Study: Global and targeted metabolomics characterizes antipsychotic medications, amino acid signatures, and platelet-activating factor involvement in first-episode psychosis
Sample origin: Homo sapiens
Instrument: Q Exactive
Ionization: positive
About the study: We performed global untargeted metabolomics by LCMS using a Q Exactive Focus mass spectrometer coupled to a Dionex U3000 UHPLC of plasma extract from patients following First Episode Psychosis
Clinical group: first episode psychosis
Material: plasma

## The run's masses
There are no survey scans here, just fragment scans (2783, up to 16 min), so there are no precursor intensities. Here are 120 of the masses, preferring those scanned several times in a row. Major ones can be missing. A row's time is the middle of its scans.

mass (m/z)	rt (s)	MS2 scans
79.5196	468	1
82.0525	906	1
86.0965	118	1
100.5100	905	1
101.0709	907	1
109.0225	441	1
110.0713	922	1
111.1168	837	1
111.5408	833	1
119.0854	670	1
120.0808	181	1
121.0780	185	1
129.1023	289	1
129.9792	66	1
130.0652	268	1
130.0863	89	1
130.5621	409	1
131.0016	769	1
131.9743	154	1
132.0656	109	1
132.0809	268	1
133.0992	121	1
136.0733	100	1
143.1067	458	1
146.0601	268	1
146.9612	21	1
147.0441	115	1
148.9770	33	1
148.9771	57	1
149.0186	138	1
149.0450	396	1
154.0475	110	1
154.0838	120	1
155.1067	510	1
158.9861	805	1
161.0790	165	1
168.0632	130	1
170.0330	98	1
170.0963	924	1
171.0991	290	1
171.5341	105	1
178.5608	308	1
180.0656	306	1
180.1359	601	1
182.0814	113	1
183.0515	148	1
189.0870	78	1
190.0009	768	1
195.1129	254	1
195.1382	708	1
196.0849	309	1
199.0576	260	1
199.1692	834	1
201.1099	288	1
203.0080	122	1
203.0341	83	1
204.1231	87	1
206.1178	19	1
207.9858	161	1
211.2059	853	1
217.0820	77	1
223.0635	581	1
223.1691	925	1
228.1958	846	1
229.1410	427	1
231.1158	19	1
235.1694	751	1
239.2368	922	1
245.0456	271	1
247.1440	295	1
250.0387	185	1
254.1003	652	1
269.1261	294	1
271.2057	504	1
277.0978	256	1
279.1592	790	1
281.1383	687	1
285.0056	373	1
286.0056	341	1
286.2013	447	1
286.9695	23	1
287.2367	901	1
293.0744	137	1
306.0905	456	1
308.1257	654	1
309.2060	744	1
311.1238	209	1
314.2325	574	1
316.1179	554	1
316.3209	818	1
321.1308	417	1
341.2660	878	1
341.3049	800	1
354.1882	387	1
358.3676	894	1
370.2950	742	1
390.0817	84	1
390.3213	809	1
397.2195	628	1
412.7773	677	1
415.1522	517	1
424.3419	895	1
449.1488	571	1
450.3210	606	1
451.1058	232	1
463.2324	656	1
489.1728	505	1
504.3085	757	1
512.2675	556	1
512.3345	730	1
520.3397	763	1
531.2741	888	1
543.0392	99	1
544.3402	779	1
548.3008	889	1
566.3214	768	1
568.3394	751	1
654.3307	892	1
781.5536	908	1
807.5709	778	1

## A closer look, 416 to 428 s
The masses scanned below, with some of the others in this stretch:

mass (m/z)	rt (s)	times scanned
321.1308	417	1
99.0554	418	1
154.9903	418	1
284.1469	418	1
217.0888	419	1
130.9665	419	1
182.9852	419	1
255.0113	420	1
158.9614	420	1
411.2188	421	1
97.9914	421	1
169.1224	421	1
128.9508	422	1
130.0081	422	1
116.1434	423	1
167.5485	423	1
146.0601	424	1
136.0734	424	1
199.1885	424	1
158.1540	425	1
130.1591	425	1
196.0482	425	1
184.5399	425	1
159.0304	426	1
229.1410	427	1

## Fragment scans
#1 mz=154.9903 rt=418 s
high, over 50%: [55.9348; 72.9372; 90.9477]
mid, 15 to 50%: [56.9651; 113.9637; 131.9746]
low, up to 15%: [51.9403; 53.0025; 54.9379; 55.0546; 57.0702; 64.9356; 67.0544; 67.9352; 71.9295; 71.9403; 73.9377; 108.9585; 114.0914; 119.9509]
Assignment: Likely inorganic or metal-containing ion.

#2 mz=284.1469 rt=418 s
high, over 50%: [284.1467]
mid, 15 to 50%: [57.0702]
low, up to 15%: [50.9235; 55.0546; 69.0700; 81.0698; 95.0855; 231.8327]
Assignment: Best ion formula, uncertain: C12H23NNaO5+. This ion alone may not settle the call.
Peaks:
- 55.0546: C4H7+
- 57.0702: C4H9+
- 69.0700: C5H9+
- 81.0698: C6H9+
- 95.0855: C7H11+
- 284.1467: C12H23NNaO5+ precursor

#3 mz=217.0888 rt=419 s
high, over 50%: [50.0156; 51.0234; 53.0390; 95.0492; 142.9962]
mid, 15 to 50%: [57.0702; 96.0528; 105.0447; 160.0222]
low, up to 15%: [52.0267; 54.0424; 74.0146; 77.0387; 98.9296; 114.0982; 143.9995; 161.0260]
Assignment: Low-mass fragments fit 95.0492 C6H7O+, 57.0702 C4H9+, 53.0390 C4H5+, 51.0234 C4H3+. No confident formula. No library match.

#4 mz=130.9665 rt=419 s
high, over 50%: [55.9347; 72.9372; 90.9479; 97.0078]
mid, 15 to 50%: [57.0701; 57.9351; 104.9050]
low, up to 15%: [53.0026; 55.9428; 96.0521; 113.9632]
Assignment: Likely inorganic or metal-containing ion.

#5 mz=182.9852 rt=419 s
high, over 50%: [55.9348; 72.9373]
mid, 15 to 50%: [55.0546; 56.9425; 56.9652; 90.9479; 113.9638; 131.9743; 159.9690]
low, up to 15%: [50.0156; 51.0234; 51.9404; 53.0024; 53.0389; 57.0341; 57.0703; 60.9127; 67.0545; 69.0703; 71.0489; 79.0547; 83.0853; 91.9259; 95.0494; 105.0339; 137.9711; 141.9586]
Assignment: Likely inorganic or metal-containing ion.

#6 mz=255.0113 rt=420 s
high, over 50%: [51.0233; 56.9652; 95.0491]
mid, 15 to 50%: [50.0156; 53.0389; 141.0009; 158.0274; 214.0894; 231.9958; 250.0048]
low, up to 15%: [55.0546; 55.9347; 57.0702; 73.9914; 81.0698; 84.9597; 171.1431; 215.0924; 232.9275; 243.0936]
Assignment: Low-mass fragments fit 53.0389 C4H5+, 51.0233 C4H3+. No confident formula. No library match.

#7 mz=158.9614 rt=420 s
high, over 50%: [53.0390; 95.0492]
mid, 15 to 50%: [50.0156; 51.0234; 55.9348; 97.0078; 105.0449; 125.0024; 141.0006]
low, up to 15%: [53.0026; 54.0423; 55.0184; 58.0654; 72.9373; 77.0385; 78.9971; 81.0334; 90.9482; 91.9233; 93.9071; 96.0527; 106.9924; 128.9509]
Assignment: No confident formula. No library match.

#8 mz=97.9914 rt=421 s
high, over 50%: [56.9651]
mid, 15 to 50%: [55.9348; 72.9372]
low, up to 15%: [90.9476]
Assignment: Likely inorganic or metal-containing ion.

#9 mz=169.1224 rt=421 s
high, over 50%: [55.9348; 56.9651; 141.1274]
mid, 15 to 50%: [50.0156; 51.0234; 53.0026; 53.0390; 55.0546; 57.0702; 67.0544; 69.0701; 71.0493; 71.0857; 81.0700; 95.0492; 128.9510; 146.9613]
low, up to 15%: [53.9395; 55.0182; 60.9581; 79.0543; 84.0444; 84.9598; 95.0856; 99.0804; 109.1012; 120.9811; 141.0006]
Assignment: Likely formula C10H16O2 ([M+H]+, ion C10H17O2+).
Peaks:
- 50.0156: C4H2+•
- 51.0234: C4H3+
- 53.0026: C3HO+
- 53.0390: C4H5+
- 55.0182: C3H3O+
- 55.0546: C4H7+
- 57.0702: C4H9+
- 67.0544: C5H7+
- 69.0701: C5H9+
- 71.0493: C4H7O+
- 71.0857: C5H11+
- 79.0543: C6H7+
- 81.0700: C6H9+
- 95.0492: C6H7O+
- 95.0856: C7H11+
- 99.0804: C6H11O+
- 109.1012: C8H13+
- 141.1274: C9H17O+

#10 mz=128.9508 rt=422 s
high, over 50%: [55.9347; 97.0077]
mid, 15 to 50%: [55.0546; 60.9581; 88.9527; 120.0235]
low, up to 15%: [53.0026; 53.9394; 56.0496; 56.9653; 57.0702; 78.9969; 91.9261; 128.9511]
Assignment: Likely iron adduct ion: FeC2H3NO2+.

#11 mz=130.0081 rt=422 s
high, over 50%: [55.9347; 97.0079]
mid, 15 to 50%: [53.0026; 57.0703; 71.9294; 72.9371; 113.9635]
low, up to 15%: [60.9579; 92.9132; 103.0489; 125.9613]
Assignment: Likely inorganic or metal-containing ion.

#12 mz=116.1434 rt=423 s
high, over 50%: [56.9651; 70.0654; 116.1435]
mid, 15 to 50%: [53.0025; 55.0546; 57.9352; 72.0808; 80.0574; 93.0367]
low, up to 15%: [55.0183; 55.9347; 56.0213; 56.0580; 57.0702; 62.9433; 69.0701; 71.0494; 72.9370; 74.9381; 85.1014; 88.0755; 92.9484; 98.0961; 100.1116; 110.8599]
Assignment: Best ion formula, uncertain: C7H18N+. A better scan would help confirm this.

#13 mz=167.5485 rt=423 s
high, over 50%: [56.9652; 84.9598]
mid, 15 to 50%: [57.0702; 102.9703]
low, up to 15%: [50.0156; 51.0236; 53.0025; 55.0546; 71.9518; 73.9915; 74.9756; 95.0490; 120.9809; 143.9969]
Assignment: Likely inorganic or metal-containing ion.

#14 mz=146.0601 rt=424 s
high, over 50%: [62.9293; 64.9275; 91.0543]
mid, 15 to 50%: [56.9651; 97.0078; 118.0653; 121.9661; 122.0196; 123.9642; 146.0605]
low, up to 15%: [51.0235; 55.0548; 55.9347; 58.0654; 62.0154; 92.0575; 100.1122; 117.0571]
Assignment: Ion formula C9H8NO+; adduct and structure open. Some main peaks are unassigned, so the spectrum may be mixed.

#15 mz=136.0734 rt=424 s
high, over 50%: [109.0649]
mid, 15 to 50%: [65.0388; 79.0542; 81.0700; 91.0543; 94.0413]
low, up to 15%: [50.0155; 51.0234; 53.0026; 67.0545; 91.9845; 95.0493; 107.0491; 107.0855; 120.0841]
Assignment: Ion formula C6H11NNaO+; adduct and structure open. This ion alone may not settle the call. Some main peaks are unassigned, so the spectrum may be mixed.

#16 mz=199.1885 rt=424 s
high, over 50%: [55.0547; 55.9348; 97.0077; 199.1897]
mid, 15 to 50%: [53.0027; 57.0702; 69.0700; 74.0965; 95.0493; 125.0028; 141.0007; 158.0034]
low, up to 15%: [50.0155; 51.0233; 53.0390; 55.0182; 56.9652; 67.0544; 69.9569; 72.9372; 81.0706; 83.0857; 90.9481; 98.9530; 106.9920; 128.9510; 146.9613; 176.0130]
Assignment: Low-mass fragments fit 74.0965 C4H12N+. No confident formula. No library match.

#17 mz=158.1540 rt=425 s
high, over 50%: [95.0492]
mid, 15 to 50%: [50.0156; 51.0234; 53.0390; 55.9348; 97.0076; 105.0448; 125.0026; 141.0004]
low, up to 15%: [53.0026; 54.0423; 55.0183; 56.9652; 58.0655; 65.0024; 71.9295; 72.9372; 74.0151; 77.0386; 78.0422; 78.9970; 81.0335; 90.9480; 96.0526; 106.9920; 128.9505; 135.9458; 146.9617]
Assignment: Best ion formula, uncertain: C9H20NO+. The call may need more than this one scan. Some main peaks are unassigned, so the spectrum may be mixed.

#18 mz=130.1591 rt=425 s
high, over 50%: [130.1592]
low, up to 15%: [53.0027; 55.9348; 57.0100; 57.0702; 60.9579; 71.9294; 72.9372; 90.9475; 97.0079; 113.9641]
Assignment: Best ion formula, uncertain: C8H20N+.

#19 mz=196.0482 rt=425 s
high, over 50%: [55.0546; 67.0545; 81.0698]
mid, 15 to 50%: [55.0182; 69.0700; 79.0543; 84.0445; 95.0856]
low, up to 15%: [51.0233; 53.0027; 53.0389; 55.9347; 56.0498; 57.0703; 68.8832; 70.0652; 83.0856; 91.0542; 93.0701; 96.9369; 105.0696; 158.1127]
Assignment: Low-mass fragments fit 91.0542 C7H7+, 84.0445 C4H6NO+, 56.0498 C3H6N+, 55.0182 C3H3O+, 51.0233 C4H3+. Possible markers: 84.0445 (glutamate or glutamine fragment). No confident formula. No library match.

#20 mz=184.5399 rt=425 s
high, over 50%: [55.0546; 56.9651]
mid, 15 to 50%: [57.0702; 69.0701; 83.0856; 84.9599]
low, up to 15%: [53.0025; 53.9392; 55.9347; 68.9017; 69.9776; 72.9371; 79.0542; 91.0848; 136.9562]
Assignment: No confident formula. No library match.

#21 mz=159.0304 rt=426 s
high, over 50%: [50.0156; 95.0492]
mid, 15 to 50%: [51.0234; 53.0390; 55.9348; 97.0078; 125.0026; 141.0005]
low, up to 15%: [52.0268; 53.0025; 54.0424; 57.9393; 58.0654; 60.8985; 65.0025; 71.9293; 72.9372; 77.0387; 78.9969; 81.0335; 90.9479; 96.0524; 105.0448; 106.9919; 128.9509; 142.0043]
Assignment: Ion formula C6H8NO2S+; adduct and structure open. Class: Benzene and substituted derivatives. What was isolated is the M+1 isotope of that ion.

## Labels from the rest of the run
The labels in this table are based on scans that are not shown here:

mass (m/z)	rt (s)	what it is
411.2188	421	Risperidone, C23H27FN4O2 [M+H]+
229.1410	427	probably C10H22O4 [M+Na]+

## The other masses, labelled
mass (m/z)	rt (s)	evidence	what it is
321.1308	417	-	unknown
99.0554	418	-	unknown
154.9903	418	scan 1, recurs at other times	probably an inorganic or metal-containing ion (perhaps background, or a peak's tail)
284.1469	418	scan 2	tentatively C12H23NNaO5+
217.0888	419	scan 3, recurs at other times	unknown (perhaps background, or a peak's tail)
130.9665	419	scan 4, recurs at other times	probably an inorganic or metal-containing ion (perhaps background, or a peak's tail)
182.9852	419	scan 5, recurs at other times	probably an inorganic or metal-containing ion (perhaps background, or a peak's tail)
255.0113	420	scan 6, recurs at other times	unknown (perhaps background, or a peak's tail)
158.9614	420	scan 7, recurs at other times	unknown (perhaps background, or a peak's tail)
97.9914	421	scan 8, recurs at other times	probably an inorganic or metal-containing ion (perhaps background, or a peak's tail)
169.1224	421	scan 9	probably C10H16O2 [M+H]+
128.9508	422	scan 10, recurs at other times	probably an iron adduct ion (perhaps background, or a peak's tail)
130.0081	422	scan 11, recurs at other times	probably an inorganic or metal-containing ion (perhaps background, or a peak's tail)
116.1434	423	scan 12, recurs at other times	tentatively C7H18N+ (perhaps background, or a peak's tail)
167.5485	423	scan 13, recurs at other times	probably an inorganic or metal-containing ion (perhaps background, or a peak's tail)
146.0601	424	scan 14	probably C9H8NO+ (the spectrum may be mixed)
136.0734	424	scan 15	probably C6H11NNaO+ (the spectrum may be mixed)
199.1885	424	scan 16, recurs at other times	unknown (perhaps background, or a peak's tail)
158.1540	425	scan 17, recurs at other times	tentatively C9H20NO+ (the spectrum may be mixed) (perhaps background, or a peak's tail)
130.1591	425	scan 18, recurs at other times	tentatively C8H20N+ (perhaps background, or a peak's tail)
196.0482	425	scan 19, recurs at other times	unknown (perhaps background, or a peak's tail)
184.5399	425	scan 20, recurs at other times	unknown (perhaps background, or a peak's tail)
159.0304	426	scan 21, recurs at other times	perhaps an isotope peak of C6H8NO2S+ (perhaps background, or a peak's tail)